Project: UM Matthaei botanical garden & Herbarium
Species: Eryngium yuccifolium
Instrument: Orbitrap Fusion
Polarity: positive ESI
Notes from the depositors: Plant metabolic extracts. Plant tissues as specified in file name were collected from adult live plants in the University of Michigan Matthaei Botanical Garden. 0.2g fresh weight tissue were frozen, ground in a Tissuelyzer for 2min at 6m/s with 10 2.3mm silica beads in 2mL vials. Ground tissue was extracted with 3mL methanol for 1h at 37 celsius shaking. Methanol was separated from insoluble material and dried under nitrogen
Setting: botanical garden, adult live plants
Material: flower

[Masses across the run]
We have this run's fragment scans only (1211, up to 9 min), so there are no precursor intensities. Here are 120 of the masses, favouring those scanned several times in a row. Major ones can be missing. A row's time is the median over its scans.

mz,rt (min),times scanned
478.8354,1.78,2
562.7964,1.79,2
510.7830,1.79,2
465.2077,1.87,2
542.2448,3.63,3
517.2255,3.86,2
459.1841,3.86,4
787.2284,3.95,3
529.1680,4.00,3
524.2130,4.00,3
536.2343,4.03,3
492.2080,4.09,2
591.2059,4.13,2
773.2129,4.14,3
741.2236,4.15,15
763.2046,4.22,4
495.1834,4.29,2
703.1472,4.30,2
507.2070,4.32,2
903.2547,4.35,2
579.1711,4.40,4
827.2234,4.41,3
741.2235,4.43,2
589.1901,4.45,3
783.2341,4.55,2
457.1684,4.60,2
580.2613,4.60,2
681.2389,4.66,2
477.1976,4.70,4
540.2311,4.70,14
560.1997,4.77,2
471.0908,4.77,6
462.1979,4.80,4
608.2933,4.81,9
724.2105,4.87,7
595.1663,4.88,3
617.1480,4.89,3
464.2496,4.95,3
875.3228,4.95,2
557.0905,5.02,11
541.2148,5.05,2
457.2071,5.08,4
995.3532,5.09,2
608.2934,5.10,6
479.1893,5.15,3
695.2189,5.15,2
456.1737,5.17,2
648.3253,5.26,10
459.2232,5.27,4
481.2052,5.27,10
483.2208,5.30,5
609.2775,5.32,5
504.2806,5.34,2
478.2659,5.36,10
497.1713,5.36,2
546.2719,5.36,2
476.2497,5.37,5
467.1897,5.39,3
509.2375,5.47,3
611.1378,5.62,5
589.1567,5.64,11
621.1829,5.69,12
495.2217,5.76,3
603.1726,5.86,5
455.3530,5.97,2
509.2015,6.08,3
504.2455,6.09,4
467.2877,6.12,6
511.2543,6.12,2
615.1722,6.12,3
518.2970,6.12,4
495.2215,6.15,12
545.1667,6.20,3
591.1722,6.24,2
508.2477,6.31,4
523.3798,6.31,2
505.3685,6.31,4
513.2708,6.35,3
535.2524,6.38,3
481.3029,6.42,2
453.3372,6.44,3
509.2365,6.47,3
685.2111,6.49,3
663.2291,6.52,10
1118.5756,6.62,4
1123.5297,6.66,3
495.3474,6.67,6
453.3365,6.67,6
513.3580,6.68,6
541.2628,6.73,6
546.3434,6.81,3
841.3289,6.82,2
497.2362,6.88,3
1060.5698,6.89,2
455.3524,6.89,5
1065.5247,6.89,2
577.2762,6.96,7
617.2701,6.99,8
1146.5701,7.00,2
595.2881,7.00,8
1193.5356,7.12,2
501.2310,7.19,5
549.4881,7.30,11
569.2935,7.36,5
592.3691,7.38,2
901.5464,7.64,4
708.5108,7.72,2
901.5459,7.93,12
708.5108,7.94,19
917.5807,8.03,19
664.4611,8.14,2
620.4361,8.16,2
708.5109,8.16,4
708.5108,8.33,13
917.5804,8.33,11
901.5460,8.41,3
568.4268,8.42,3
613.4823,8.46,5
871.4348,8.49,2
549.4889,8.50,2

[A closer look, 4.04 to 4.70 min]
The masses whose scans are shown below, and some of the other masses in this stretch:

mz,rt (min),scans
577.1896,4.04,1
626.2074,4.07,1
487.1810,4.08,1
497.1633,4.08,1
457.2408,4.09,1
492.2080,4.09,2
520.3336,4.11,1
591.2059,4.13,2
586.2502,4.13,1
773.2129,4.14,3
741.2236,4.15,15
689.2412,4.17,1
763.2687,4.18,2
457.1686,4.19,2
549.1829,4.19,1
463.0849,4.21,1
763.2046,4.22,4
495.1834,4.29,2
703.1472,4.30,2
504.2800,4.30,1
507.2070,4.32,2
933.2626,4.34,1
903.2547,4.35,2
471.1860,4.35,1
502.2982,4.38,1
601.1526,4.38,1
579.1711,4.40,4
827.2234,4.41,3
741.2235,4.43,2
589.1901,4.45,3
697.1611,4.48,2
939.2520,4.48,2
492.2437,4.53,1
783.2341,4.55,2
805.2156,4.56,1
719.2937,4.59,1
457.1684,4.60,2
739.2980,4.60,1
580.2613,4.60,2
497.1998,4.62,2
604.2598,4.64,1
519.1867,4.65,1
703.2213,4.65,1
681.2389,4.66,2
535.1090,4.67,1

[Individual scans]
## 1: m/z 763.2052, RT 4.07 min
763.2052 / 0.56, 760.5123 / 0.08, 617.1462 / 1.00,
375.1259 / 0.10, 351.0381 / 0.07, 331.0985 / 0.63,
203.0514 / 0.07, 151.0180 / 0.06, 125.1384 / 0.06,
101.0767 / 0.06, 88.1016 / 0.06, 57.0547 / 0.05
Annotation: Likely formula C33H40O19 ([M+Na]+, ion C33H40NaO19+). Likely class: Flavonoids.
Annotated peaks:
763.2052 precursor
617.1462 C27H30NaO15+ (C6H10O4 lost)
375.1259 C14H24NaO10+
331.0985 C21H15O4+
Candidates for C33H40O19 [M+Na]+, with the chance of each:
Grosvenorine, CC1OC(Oc2c(-c3ccc(O)cc3)oc3cc(OC4OC(C)C(O)C(O)C4OC4OC(CO)C(O)C(O)C4O)cc(O)c3c2=O)C(O)C(O)C1O, p=14%
Kaempferol-3-Glucoside-2''-Rhamnoside-7-Rhamnoside, CC1OC(Oc2cc(O)c3c(=O)c(OC4OC(CO)C(O)C(O)C4OC4OC(C)C(O)C(O)C4O)c(-c4ccc(O)cc4)oc3c2)C(O)C(O)C1O, p=11%
CC1OC(Oc2c(-c3ccc(O)cc3)oc3cc(OC4OC(CO)C(OC5OC(C)C(O)C(O)C5O)C(O)C4O)cc(O)c3c2=O)C(O)C(O)C1O, p=10%
CC1OC(Oc2c(-c3ccc(O)cc3)oc3cc(OC4OC(CO)C(O)C(O)C4OC4OC(C)C(O)C(O)C4O)cc(O)c3c2=O)C(O)C(O)C1O, p=9%
CC1OC(OCC2OC(Oc3c(-c4ccc(O)cc4)oc4cc(C5OC(CO)C(O)C(O)C5O)cc(O)c4c3=O)C(O)C(O)C2O)C(O)C(O)C1O, p=9%
not listed, p=47%

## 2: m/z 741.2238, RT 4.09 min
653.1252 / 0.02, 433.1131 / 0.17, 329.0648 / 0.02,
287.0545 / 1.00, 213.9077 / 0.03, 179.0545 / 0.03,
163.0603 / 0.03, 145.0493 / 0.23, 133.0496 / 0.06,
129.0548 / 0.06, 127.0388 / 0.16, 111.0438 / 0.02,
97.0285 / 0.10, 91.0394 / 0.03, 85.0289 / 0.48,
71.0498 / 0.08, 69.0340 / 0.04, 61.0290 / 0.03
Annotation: Appears at about the same time as scan 1, and together they fit one molecule, C33H40O19, as [M+Na]+ there and [M+H]+ here. C33H40O19, [M+H]+: Grosvenorine or an isomer (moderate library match). CC1OC(Oc2c(-c3ccc(O)cc3)oc3cc(OC4OC(C)C(O)C(O)C4OC4OC(CO)C(O)C(O)C4O)cc(O)c3c2=O)C(O)C(O)C1O. (Phenylpropanoids and polyketides > Flavonoids).
Annotated peaks:
433.1131 C21H21O10+
287.0545 C15H11O6+
145.0493 C6H9O4+
129.0548 C6H9O3+
127.0388 C6H7O3+
111.0438 C6H7O2+
85.0289 C4H5O2+
71.0498 C4H7O+

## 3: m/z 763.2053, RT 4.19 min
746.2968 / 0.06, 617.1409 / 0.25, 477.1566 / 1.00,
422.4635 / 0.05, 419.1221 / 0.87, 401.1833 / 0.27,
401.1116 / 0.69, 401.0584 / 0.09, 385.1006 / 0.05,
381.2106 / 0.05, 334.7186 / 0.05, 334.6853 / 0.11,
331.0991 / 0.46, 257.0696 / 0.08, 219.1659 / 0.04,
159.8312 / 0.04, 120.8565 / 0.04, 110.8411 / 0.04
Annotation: Appears at about the same time as scan 2, and the two masses fit one molecule, C33H40O19, as [M+H]+ there and [M+Na]+ here. The ion is then C33H40NaO19+.

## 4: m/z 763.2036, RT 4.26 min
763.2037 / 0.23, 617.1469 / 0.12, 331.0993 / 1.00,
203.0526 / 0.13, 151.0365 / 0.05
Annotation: Comes out with scan 2, and the two masses fit one molecule, C33H40O19, as [M+H]+ there and [M+Na]+ here. So this ion is probably C33H40NaO19+.
Annotated peaks:
763.2037 precursor
617.1469 C27H30NaO15+ (C6H10O4 lost)
331.0993 C12H20NaO9+
203.0526 C6H12NaO6+
151.0365 C6H8NaO3+
Candidates for C33H40O19 [M+Na]+, with the chance of each:
CC1OC(Oc2cc(O)c3c(=O)c(OC4OC(C)C(OC5OC(CO)C(O)C(O)C5O)C(O)C4O)c(-c4ccc(O)cc4)oc3c2)C(O)C(O)C1O, p=13%
CC1OC(Oc2cc(O)c3c(=O)c(OC4OC(C)C(O)C(OC5OC(CO)C(O)C(O)C5O)C4O)c(-c4ccc(O)cc4)oc3c2)C(O)C(O)C1O, p=3%
not listed, p=84%

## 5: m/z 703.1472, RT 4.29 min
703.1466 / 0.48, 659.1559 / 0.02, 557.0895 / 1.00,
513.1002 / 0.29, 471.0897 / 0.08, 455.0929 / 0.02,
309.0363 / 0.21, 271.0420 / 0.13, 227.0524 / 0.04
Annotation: Likely formula C30H32O18 ([M+Na]+, ion C30H32NaO18+). Likely class: Flavonoids.
Annotated peaks:
703.1466 precursor
557.0895 C24H22NaO14+ (C6H10O4 lost)
513.1002 C23H22NaO12+ (C7H10O6 lost)
471.0897 C21H20NaO11+
309.0363 C15H10NaO6+
271.0420 C9H12NaO8+
Candidates for C30H32O18 [M+Na]+, with the chance of each:
CC1OC(Oc2cc(O)c3c(=O)c(OC4OC(COC(=O)CC(=O)O)C(O)C(O)C4O)c(-c4ccc(O)cc4)oc3c2)C(O)C(O)C1O (in silico), p=9%
CC1OC(Oc2c(-c3ccc(O)cc3)oc3cc(OC4OC(COC(=O)CC(=O)O)C(O)C(O)C4O)cc(O)c3c2=O)C(O)C(O)C1O (in silico), p=6%
not listed, p=85%

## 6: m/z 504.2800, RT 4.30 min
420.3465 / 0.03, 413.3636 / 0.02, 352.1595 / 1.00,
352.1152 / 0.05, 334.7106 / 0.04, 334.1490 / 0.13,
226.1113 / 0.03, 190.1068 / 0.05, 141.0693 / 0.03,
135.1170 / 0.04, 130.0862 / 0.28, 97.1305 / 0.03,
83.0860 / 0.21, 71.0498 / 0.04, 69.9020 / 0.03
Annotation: Ion formula probably C24H42NO10+. This scan alone may not settle the call.
Annotated peaks:
352.1595 C14H26NO9+ (C10H16O lost)
334.1490 C14H24NO8+ (C10H18O2 lost)
190.1068 C8H16NO4+
130.0862 C6H12NO2+
83.0860 C6H11+
Candidates for C24H41NO10 [M+H]+, with the chance of each:
CCC(C)C(NC(=O)CC1CCC(O)C1CC=CCCOC1OC(CO)C(O)C(O)C1O)C(=O)O, p=15%
not listed, p=85%

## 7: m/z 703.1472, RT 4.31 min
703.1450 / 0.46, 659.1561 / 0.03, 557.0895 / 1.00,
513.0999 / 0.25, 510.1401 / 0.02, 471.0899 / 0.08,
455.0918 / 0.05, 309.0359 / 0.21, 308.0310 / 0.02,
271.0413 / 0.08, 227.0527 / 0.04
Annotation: Likely formula C30H32O18 ([M+Na]+, ion C30H32NaO18+). Likely class: Flavonoids.
Annotated peaks:
703.1450 precursor
557.0895 C24H22NaO14+ (C6H10O4 lost)
513.0999 C23H22NaO12+ (C7H10O6 lost)
471.0899 C21H20NaO11+
309.0359 C15H10NaO6+
271.0413 C9H12NaO8+
Candidates for C30H32O18 [M+Na]+, with the chance of each:
CC1OC(Oc2cc(O)c3c(=O)c(OC4OC(COC(=O)CC(=O)O)C(O)C(O)C4O)c(-c4ccc(O)cc4)oc3c2)C(O)C(O)C1O (in silico), p=9%
CC1OC(Oc2c(-c3ccc(O)cc3)oc3cc(OC4OC(COC(=O)CC(=O)O)C(O)C(O)C4O)cc(O)c3c2=O)C(O)C(O)C1O (in silico), p=6%
not listed, p=85%

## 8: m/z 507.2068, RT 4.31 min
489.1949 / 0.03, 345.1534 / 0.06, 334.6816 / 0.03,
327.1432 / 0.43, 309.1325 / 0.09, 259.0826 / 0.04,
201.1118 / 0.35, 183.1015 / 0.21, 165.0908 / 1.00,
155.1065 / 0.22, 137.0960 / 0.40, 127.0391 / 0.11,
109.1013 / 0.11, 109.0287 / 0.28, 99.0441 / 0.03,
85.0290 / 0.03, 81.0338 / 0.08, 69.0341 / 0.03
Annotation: The ion is C22H35O13+.
Annotated peaks:
345.1534 C16H25O8+ (C6H10O5 lost)
327.1432 C16H23O7+ (C6H12O6 lost)
309.1325 C16H21O6+ (C6H14O7 lost)
259.0826 C11H15O7+
201.1118 C10H17O4+
183.1015 C10H15O3+
165.0908 C10H13O2+
155.1065 C9H15O2+
137.0960 C9H13O+
127.0391 C6H7O3+
109.1013 C8H13+
109.0287 C6H5O2+
81.0338 C5H5O+

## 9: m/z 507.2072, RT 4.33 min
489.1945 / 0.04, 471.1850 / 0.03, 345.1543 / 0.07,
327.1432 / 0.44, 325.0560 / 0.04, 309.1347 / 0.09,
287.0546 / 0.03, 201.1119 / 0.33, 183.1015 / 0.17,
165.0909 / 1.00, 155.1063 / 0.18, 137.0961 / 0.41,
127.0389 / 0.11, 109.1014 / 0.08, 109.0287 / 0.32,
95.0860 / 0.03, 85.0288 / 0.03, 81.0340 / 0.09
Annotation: The ion is C22H35O13+.
Annotated peaks:
489.1945 C22H33O12+ (H2O lost)
345.1543 C16H25O8+ (C6H10O5 lost)
327.1432 C16H23O7+ (C6H12O6 lost)
309.1347 C16H21O6+ (C6H14O7 lost)
201.1119 C10H17O4+
183.1015 C10H15O3+
165.0909 C10H13O2+
155.1063 C9H15O2+
137.0961 C9H13O+
127.0389 C6H7O3+
109.1014 C8H13+
109.0287 C6H5O2+
81.0340 C5H5O+

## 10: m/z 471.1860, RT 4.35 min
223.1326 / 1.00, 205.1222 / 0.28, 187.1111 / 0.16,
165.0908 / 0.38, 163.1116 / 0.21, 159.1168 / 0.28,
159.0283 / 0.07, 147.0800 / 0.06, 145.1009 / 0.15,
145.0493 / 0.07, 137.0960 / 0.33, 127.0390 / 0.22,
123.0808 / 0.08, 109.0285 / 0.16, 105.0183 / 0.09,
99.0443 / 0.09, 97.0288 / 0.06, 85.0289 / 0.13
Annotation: The ion is C22H31O11+.
Annotated peaks:
223.1326 C13H19O3+
205.1222 C13H17O2+
187.1111 C13H15O+
165.0908 C10H13O2+
163.1116 C11H15O+
159.1168 C12H15+
159.0283 C6H7O5+
147.0800 C10H11O+
145.1009 C11H13+
145.0493 C6H9O4+
137.0960 C9H13O+
127.0390 C6H7O3+
123.0808 C8H11O+
109.0285 C6H5O2+
105.0183 C3H5O4+
99.0443 C5H7O2+
97.0288 C5H5O2+
85.0289 C4H5O2+

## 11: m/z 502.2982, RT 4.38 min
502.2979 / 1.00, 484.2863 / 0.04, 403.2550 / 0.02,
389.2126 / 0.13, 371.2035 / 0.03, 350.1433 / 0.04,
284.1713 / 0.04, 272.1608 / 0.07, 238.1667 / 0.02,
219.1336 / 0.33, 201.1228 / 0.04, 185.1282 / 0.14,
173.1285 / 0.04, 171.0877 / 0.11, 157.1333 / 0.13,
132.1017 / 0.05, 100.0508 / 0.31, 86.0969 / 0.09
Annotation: The ion is C23H45NNaO9+. Another ion of the same compound would help confirm this.

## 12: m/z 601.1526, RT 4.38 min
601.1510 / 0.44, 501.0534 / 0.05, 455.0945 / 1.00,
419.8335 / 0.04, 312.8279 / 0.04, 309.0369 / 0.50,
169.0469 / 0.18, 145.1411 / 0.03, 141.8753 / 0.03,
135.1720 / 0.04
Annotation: Kaempferitrin, CC1OC(Oc2cc(O)c3c(=O)c(OC4OC(C)C(O)C(O)C4O)c(-c4ccc(O)cc4)oc3c2)C(O)C(O)C1O or a close isomer (C27H30O14, [M+Na]+). Likely class: Flavonoids.
Annotated peaks:
601.1510 precursor
455.0945 C21H20NaO10+ (C6H10O4 lost)
309.0369 C15H10NaO6+
169.0469 C6H10NaO4+
Candidates for C27H30O14 [M+Na]+, with the chance of each:
Kaempferitrin, CC1OC(Oc2cc(O)c3c(=O)c(OC4OC(C)C(O)C(O)C4O)c(-c4ccc(O)cc4)oc3c2)C(O)C(O)C1O, p=37%
CC(O)C1OC(Oc2c(-c3ccc(O)cc3)oc3cc(OC4OC(C)C(O)C(O)C4O)cc(O)c3c2=O)C(O)C1O, p=4%
not listed, p=59%

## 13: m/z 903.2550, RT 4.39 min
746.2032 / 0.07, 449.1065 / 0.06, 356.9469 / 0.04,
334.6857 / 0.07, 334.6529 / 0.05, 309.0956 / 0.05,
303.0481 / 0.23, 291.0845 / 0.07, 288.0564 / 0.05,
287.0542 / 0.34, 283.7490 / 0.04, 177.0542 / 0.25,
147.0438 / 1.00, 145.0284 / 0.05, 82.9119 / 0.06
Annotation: Likely formula C42H46O22 ([M+H]+, ion C42H47O22+). Likely class: Flavonoids.
Annotated peaks:
449.1065 C21H21O11+
309.0956 C15H17O7+
287.0542 C15H11O6+
177.0542 C10H9O3+
147.0438 C9H7O2+
145.0284 C9H5O2+
Candidates for C42H46O22 [M+H]+, with the chance of each:
CC1OC(OCC2OC(Oc3c(-c4ccc(O)c(O)c4)oc4cc(OC5OC(C)C(O)C(O)C5O)cc(O)c4c3=O)C(O)C(O)C2OC(=O)C=Cc2ccc(O)cc2)C(O)C(O)C1O, p=19%
CC1OC(Oc2cc(O)c3c(=O)c(OC4OC(COC(=O)C=Cc5ccc(O)cc5)C(O)C(O)C4OC4OC(C)C(O)C(O)C4O)c(-c4ccc(O)c(O)c4)oc3c2)C(O)C(O)C1O, p=12%
Sarmenoside II, CC1OC(Oc2cc(O)c3c(=O)c(OC4OC(C)C(O)C(O)C4OC4OC(COC(=O)C=Cc5ccc(O)cc5)C(O)C(O)C4O)c(-c4ccc(O)c(O)c4)oc3c2)C(O)C(O)C1O, p=3%
not listed, p=66%

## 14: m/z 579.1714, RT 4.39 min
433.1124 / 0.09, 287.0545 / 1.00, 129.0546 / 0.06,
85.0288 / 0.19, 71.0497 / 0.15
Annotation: Comes out with scan 12, and together they fit one molecule, C27H30O14, as [M+Na]+ there and [M+H]+ here. [M+H]+, C27H30O14, c1cc(O)ccc1-c1oc2cc(OC3OC(C)C(O)C(O)C3O)cc(O)c2c(=O)c1OC1OC(C)C(O)C(O)C1O, Kaempferitrin [level 2] Regioisomers cannot be ruled out by MS2. Belongs to Phenylpropanoids and polyketides > Flavonoids.
Annotated peaks:
433.1124 C21H21O10+ (C6H10O4 lost)
287.0545 C15H11O6+
129.0546 C6H9O3+
85.0288 C4H5O2+
71.0497 C4H7O+

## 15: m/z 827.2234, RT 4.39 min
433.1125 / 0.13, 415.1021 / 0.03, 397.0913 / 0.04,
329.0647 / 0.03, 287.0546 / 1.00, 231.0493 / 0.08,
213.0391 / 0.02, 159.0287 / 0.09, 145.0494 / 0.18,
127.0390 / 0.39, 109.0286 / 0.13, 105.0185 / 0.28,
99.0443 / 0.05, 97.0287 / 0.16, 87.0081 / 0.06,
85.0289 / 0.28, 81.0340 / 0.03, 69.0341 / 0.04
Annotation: The ion is C36H43O22+. Likely class: Flavonoids.
Annotated peaks:
433.1125 C21H21O10+
287.0546 C15H11O6+
231.0493 C9H11O7+
159.0287 C6H7O5+
145.0494 C6H9O4+
127.0390 C6H7O3+
109.0286 C6H5O2+
105.0185 C3H5O4+
99.0443 C5H7O2+
97.0287 C5H5O2+
87.0081 C3H3O3+
85.0289 C4H5O2+

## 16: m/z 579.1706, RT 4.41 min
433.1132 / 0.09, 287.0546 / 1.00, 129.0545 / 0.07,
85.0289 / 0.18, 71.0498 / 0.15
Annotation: Elutes with scan 12, and together they fit one molecule, C27H30O14, as [M+Na]+ there and [M+H]+ here. Level 2: Kaempferitrin | C27H30O14 | [M+H]+ | CC1OC(Oc2cc(O)c3c(=O)c(OC4OC(C)C(O)C(O)C4O)c(-c4ccc(O)cc4)oc3c2)C(O)C(O)C1O Regioisomers cannot be ruled out by MS2. Compound class: Phenylpropanoids and polyketides > Flavonoids.
Annotated peaks:
433.1132 C21H21O10+ (C6H10O4 lost)
287.0546 C15H11O6+
129.0545 C6H9O3+
85.0289 C4H5O2+
71.0498 C4H7O+

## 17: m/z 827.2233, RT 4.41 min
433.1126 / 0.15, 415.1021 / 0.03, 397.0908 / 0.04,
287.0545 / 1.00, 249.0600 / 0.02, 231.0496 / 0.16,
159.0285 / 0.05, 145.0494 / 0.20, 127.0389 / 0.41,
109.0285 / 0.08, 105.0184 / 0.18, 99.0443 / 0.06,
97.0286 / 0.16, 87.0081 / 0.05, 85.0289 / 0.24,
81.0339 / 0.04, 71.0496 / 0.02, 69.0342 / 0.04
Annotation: The ion is C36H43O22+. Likely class: Flavonoids.
Annotated peaks:
433.1126 C21H21O10+
287.0545 C15H11O6+
231.0496 C9H11O7+
159.0285 C6H7O5+
145.0494 C6H9O4+
127.0389 C6H7O3+
109.0285 C6H5O2+
105.0184 C3H5O4+
99.0443 C5H7O2+
97.0286 C5H5O2+
87.0081 C3H3O3+
85.0289 C4H5O2+
81.0339 C5H5O+
69.0342 C4H5O+

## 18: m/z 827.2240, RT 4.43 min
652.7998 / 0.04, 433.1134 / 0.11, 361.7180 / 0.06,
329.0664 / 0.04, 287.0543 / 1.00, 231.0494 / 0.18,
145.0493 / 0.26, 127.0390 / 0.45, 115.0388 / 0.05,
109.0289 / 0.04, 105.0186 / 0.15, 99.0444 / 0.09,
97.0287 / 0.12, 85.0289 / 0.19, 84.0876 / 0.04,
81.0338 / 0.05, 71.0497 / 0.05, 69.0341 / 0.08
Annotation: Likely formula C36H42O22 ([M+H]+, ion C36H43O22+). Likely class: Flavonoids.
Annotated peaks:
433.1134 C21H21O10+
329.0664 C17H13O7+
287.0543 C15H11O6+
231.0494 C9H11O7+
145.0493 C6H9O4+
127.0390 C6H7O3+
115.0388 C5H7O3+
109.0289 C6H5O2+
105.0186 C3H5O4+
99.0444 C5H7O2+
97.0287 C5H5O2+
85.0289 C4H5O2+
81.0338 C5H5O+
71.0497 C4H7O+
69.0341 C4H5O+

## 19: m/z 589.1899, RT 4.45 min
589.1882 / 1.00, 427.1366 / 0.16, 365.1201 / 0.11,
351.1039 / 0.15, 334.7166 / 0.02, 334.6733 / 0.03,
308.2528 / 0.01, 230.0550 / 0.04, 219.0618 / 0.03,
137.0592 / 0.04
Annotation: Likely formula C27H34O13 ([M+Na]+, ion C27H34NaO13+).
Annotated peaks:
589.1882 precursor
427.1366 C21H24NaO8+ (C6H10O5 lost)
365.1201 C16H22NaO8+
351.1039 C15H20NaO8+
230.0550 C11H11NaO4+•
219.0618 C10H12NaO4+
137.0592 C8H9O2+

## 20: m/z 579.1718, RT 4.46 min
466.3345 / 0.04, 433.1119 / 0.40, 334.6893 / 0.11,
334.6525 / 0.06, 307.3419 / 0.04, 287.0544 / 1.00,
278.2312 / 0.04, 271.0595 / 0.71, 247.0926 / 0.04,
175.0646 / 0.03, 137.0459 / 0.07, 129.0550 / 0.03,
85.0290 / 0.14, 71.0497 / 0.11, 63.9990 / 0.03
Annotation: Comes out with scan 12, and together they fit one molecule, C27H30O14, as [M+Na]+ there and [M+H]+ here. Kaempferitrin, CC1OC(Oc2cc(O)c3c(=O)c(OC4OC(C)C(O)C(O)C4O)c(-c4ccc(O)cc4)oc3c2)C(O)C(O)C1O or a close isomer (C27H30O14, [M+H]+). Likely class: Flavonoids.
Annotated peaks:
433.1119 C21H21O10+ (C6H10O4 lost)
287.0544 C15H11O6+
271.0595 C15H11O5+
85.0290 C4H5O2+
71.0497 C4H7O+
Candidates for C27H30O14 [M+H]+, with the chance of each:
Kaempferitrin, CC1OC(Oc2cc(O)c3c(=O)c(OC4OC(C)C(O)C(O)C4O)c(-c4ccc(O)cc4)oc3c2)C(O)C(O)C1O, p=6%
Isorhoifolin, CC1OC(OCC2OC(Oc3cc(O)c4c(=O)cc(-c5ccc(O)cc5)oc4c3)C(O)C(O)C2O)C(O)C(O)C1O, p=4%
Rhoifolin, CC1OC(OC2C(Oc3cc(O)c4c(=O)cc(-c5ccc(O)cc5)oc4c3)OC(CO)C(O)C2O)C(O)C(O)C1O, p=4%
not listed, p=86%

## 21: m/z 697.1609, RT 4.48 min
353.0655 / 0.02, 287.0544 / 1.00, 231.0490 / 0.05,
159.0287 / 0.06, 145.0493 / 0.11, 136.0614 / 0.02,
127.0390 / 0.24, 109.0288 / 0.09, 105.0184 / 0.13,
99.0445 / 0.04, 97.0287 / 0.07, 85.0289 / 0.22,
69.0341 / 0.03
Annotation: The ion is C30H33O19+. Likely class: Flavonoids.
Annotated peaks:
287.0544 C15H11O6+
231.0490 C9H11O7+
159.0287 C6H7O5+
145.0493 C6H9O4+
127.0390 C6H7O3+
109.0288 C6H5O2+
105.0184 C3H5O4+
99.0445 C5H7O2+
97.0287 C5H5O2+
85.0289 C4H5O2+

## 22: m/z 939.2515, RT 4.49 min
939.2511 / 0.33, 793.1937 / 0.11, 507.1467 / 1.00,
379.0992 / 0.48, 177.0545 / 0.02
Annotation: Tentatively COc1cc(C=CC(=O)OCC2OC(OC3C(O)C(C)OC(Oc4cc(O)c5c(=O)c(OC6OC(C)C(O)C(O)C6O)c(-c6ccc(O)cc6)oc5c4)C3O)C(O)C(O)C2O)ccc1O or a related isomer (C43H48O22, [M+Na]+). Likely class: Flavonoids.
Annotated peaks:
939.2511 precursor
793.1937 C37H38NaO18+ (C6H10O4 lost)
379.0992 C16H20NaO9+
Candidates for C43H48O22 [M+Na]+, with the chance of each:
COc1cc(C=CC(=O)OCC2OC(OC3C(O)C(C)OC(Oc4cc(O)c5c(=O)c(OC6OC(C)C(O)C(O)C6O)c(-c6ccc(O)cc6)oc5c4)C3O)C(O)C(O)C2O)ccc1O, p=13%
COc1cc(C=CC(=O)OCC2OC(OC3C(Oc4cc(O)c5c(=O)c(OC6OC(C)C(O)C(O)C6O)c(-c6ccc(O)cc6)oc5c4)OC(C)C(O)C3O)C(O)C(O)C2O)ccc1O (in silico), p=3%
not listed, p=84%

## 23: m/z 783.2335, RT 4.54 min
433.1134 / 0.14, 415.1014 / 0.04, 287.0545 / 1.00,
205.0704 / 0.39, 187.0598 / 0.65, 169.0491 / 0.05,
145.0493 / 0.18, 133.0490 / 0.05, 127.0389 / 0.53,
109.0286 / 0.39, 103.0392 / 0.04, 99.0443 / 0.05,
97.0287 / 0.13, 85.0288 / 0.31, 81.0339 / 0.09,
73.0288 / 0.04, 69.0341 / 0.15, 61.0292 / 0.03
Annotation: Likely formula C35H42O20 ([M+H]+, ion C35H43O20+). Likely class: Flavonoids.
Annotated peaks:
433.1134 C21H21O10+
287.0545 C15H11O6+
205.0704 C8H13O6+
187.0598 C8H11O5+
169.0491 C8H9O4+
145.0493 C6H9O4+
133.0490 C5H9O4+
127.0389 C6H7O3+
109.0286 C6H5O2+
99.0443 C5H7O2+
97.0287 C5H5O2+
85.0288 C4H5O2+
81.0339 C5H5O+
69.0341 C4H5O+
Candidates for C35H42O20 [M+H]+, with the chance of each:
CC(=O)OCC1OC(OC2C(O)C(C)OC(Oc3c(-c4ccc(O)cc4)oc4cc(OC5OC(C)C(O)C(O)C5O)cc(O)c4c3=O)C2O)C(O)C(O)C1O (in silico), p=13%
CC(=O)OCC1OC(Oc2c(-c3ccc(O)cc3)oc3cc(OC4OC(C)C(O)C(O)C4O)cc(O)c3c2=O)C(OC2OC(C)C(O)C(O)C2O)C(O)C1O, p=3%
not listed, p=84%

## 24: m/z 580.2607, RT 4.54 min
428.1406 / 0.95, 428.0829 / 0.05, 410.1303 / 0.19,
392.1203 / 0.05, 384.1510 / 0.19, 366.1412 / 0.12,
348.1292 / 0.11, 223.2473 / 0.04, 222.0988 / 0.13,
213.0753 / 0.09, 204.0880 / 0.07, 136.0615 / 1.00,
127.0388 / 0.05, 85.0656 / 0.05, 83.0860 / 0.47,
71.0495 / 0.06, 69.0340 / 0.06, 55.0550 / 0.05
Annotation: The ion is C25H42NO14+. This scan alone may not settle the call.
Annotated peaks:
428.1406 C15H26NO13+ (C10H16O lost)
410.1303 C15H24NO12+ (C10H18O2 lost)
392.1203 C15H22NO11+ (C10H20O3 lost)
384.1510 C14H26NO11+ (C11H16O3 lost)
366.1412 C14H24NO10+
348.1292 C14H22NO9+
213.0753 C10H13O5+
127.0388 C6H7O3+
85.0656 C5H9O+
83.0860 C6H11+
71.0495 C4H7O+
69.0340 C4H5O+
55.0550 C4H7+

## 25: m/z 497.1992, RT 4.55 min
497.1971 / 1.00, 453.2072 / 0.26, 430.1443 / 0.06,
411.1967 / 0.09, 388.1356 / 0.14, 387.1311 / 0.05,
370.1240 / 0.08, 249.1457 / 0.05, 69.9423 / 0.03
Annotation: The ion is C22H34NaO11+. This scan alone may not settle the call.

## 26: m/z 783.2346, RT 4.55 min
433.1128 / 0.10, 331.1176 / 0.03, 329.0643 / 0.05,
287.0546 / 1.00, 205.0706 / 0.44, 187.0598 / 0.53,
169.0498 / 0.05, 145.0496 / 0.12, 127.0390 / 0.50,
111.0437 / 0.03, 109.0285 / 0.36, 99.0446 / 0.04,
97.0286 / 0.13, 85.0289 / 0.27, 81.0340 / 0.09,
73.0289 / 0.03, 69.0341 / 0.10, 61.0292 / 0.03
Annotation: Likely formula C35H42O20 ([M+H]+, ion C35H43O20+). Likely class: Flavonoids.
Annotated peaks:
433.1128 C21H21O10+
329.0643 C17H13O7+
287.0546 C15H11O6+
205.0706 C8H13O6+
187.0598 C8H11O5+
169.0498 C8H9O4+
145.0496 C6H9O4+
127.0390 C6H7O3+
109.0285 C6H5O2+
97.0286 C5H5O2+
85.0289 C4H5O2+
81.0340 C5H5O+
69.0341 C4H5O+
Candidates for C35H42O20 [M+H]+, with the chance of each:
CC(=O)OCC1OC(OC2C(O)C(C)OC(Oc3c(-c4ccc(O)cc4)oc4cc(OC5OC(C)C(O)C(O)C5O)cc(O)c4c3=O)C2O)C(O)C(O)C1O (in silico), p=13%
CC(=O)OCC1OC(Oc2c(-c3ccc(O)cc3)oc3cc(OC4OC(C)C(O)C(O)C4O)cc(O)c3c2=O)C(OC2OC(C)C(O)C(O)C2O)C(O)C1O, p=3%
not listed, p=84%

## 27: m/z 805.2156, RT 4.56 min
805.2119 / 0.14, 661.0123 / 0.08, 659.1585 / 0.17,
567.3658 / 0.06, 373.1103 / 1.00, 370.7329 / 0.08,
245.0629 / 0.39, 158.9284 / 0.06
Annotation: Comes out with scan 23, and together they fit one molecule, C35H42O20, as [M+H]+ there and [M+Na]+ here. So this ion is probably C35H42NaO20+.
Annotated peaks:
805.2119 precursor
659.1585 C29H32NaO16+ (C6H10O4 lost)
373.1103 C14H22NaO10+
245.0629 C8H14NaO7+
Candidates for C35H42O20 [M+Na]+, with the chance of each:
Kaempferol 3-rhamnosyl-(6''-acetyl)galactoside 7-rhamnoside, CC(=O)OCC1OC(Oc2c(-c3ccc(O)cc3)oc3cc(OC4OC(C)C(O)C(O)C4O)cc(O)c3c2=O)C(O)C(O)C1OC1OC(C)C(O)C(O)C1O, p=14%
CC(=O)OC1C(C)OC(Oc2c(-c3ccc(O)cc3)oc3cc(OC4OC(C)C(O)C(O)C4O)cc(O)c3c2=O)C(OC2OC(CO)C(O)C(O)C2O)C1O, p=6%
CC(=O)OCC1OC(Oc2c(-c3ccc(O)cc3)oc3cc(OC4OC(C)C(O)C(O)C4O)cc(O)c3c2=O)C(OC2OC(C)C(O)C(O)C2O)C(O)C1O, p=5%
not listed, p=75%

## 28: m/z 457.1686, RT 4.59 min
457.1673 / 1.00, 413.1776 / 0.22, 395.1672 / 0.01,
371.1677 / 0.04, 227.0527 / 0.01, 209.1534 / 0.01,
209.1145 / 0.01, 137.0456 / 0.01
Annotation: Ion formula probably C19H30NaO11+. This scan alone may not settle the call.
Annotated peaks:
457.1673 precursor
413.1776 C18H30NaO9+ (CO2 lost)
371.1677 C16H28NaO8+ (C3H2O3 lost)
227.0527 C8H12NaO6+

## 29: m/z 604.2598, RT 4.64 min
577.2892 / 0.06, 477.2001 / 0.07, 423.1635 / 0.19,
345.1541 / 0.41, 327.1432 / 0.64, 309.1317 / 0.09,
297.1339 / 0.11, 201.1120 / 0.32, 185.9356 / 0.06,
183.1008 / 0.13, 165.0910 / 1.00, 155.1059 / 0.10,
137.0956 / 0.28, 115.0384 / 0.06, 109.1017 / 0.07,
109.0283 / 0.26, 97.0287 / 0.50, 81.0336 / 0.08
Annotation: Ion formula probably C27H42NO14+.
Annotated peaks:
423.1635 C21H27O9+ (C6H15NO5 lost)
345.1541 C16H25O8+
327.1432 C16H23O7+
297.1339 C15H21O6+
201.1120 C10H17O4+
183.1008 C10H15O3+
165.0910 C10H13O2+
155.1059 C9H15O2+
137.0956 C9H13O+
115.0384 C5H7O3+
109.1017 C8H13+
109.0283 C6H5O2+
97.0287 C5H5O2+
81.0336 C5H5O+

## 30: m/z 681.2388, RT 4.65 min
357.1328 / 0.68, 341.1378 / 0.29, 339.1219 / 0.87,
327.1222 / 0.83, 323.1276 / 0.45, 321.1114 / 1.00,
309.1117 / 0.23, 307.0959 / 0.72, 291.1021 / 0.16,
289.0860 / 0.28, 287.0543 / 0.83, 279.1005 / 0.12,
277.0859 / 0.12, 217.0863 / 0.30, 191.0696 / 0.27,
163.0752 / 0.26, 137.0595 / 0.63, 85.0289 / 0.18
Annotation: The ion is C32H41O16+.
Annotated peaks:
357.1328 C20H21O6+
341.1378 C20H21O5+
339.1219 C20H19O5+
327.1222 C19H19O5+
323.1276 C20H19O4+
321.1114 C20H17O4+
309.1117 C19H17O4+
307.0959 C19H15O4+
291.1021 C19H15O3+
289.0860 C19H13O3+
287.0543 C15H11O6+
279.1005 C18H15O3+
277.0859 C18H13O3+
217.0863 C13H13O3+
191.0696 C11H11O3+
163.0752 C10H11O2+
137.0595 C8H9O2+
85.0289 C4H5O2+

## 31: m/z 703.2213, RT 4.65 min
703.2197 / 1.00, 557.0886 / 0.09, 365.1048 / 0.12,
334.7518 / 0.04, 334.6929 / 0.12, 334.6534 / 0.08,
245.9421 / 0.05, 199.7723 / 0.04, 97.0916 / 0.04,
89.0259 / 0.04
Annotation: Ion formula probably C32H40NaO16+.

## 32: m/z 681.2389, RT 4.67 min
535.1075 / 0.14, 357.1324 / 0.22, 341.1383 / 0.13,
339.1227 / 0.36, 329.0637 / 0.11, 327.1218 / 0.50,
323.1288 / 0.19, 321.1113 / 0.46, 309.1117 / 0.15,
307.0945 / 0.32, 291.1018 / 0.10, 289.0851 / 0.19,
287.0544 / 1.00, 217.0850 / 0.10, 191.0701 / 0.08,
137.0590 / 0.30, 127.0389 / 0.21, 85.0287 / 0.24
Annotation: The ion is C32H41O16+.
Annotated peaks:
535.1075 C24H23O14+ (C8H18O2 lost)
357.1324 C20H21O6+
341.1383 C20H21O5+
339.1227 C20H19O5+
327.1218 C19H19O5+
323.1288 C20H19O4+
321.1113 C20H17O4+
309.1117 C19H17O4+
291.1018 C19H15O3+
289.0851 C19H13O3+
287.0544 C15H11O6+
191.0701 C11H11O3+
137.0590 C8H9O2+
127.0389 C6H7O3+
85.0287 C4H5O2+

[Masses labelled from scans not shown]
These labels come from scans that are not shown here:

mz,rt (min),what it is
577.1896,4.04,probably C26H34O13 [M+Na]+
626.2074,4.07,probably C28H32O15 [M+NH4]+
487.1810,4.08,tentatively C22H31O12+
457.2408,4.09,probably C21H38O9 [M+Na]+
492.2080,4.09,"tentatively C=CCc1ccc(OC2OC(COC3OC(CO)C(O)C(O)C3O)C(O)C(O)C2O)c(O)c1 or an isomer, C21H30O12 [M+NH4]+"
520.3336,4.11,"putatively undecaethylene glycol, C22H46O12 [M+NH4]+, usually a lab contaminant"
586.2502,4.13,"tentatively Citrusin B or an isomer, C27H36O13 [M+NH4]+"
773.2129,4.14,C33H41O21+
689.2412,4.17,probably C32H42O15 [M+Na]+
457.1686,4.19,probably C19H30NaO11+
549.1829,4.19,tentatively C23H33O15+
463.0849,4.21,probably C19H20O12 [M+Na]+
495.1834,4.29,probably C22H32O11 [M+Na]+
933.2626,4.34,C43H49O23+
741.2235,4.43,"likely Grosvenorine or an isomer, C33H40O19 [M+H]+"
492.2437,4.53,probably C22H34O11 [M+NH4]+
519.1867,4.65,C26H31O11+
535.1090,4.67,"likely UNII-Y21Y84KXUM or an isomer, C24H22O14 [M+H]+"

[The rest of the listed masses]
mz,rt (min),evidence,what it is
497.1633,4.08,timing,probably [M+Na]+ of the molecule that gives 492.2080 (C21H30O12)
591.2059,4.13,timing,probably [M+Na]+ of the molecule that gives 586.2502 (tentatively Citrusin B or an isomer)
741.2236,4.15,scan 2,"tentatively Grosvenorine or an isomer, C33H40O19 [M+H]+"
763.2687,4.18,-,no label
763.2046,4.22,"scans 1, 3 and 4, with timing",probably [M+Na]+ of the molecule that gives 741.2236 (tentatively Grosvenorine or an isomer)
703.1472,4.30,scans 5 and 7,probably C30H32O18 [M+Na]+
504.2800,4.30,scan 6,tentatively C24H42NO10+
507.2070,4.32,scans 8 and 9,C22H35O13+
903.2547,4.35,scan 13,probably C42H46O22 [M+H]+
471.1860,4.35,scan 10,C22H31O11+
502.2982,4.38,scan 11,probably C23H45NNaO9+
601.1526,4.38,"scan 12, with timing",probably [M+Na]+ of the molecule that gives 579.1711 (putatively Kaempferitrin or an isomer)
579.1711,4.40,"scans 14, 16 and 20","putatively Kaempferitrin or an isomer, C27H30O14 [M+H]+"
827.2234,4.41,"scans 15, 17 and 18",probably C36H42O22 [M+H]+
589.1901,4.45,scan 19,probably C27H34O13 [M+Na]+
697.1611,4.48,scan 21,C30H33O19+
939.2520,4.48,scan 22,"tentatively COc1cc(C=CC(=O)OCC2OC(OC3C(O)C(C)OC(Oc4cc(O)c5c(=O)c(OC6OC(C)C(O)C(O)C6O)c(-c6ccc(O)cc6)oc5c4)C3O)C(O)C(O)C2O)ccc1O or an isomer, C43H48O22 [M+Na]+"
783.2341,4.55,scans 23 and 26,probably C35H42O20 [M+H]+
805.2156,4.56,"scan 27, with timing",probably [M+Na]+ of the molecule that gives 783.2341 (C35H42O20)
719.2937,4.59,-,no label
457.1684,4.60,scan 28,tentatively C19H30NaO11+
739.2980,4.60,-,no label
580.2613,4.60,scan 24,probably C25H42NO14+
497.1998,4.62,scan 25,probably C22H34NaO11+
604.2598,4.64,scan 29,tentatively C27H42NO14+
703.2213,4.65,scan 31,tentatively C32H40NaO16+
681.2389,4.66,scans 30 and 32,C32H41O16+

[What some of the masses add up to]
- At 4.09 min, 2 masses probably come from one molecule, tentatively C=CCc1ccc(OC2OC(COC3OC(CO)C(O)C(O)C3O)C(O)C(O)C2O)c(O)c1 or an isomer (C21H30O12): 492.2080 [M+NH4]+ and 497.1633 [M+Na]+.
- At 4.13 min, 2 masses probably come from one molecule, tentatively Citrusin B or an isomer (C27H36O13): 586.2502 [M+NH4]+ and 591.2059 [M+Na]+.
- At 4.15 min, 2 masses probably come from one molecule, tentatively Grosvenorine or an isomer (C33H40O19): 741.2236 [M+H]+ and 763.2046 [M+Na]+.
- At 4.40 min, 2 masses probably come from one molecule, putatively Kaempferitrin or an isomer (C27H30O14): 579.1711 [M+H]+ and 601.1526 [M+Na]+.
- At 4.55 min, 2 masses probably come from one molecule, C35H42O20: 783.2341 [M+H]+ and 805.2156 [M+Na]+.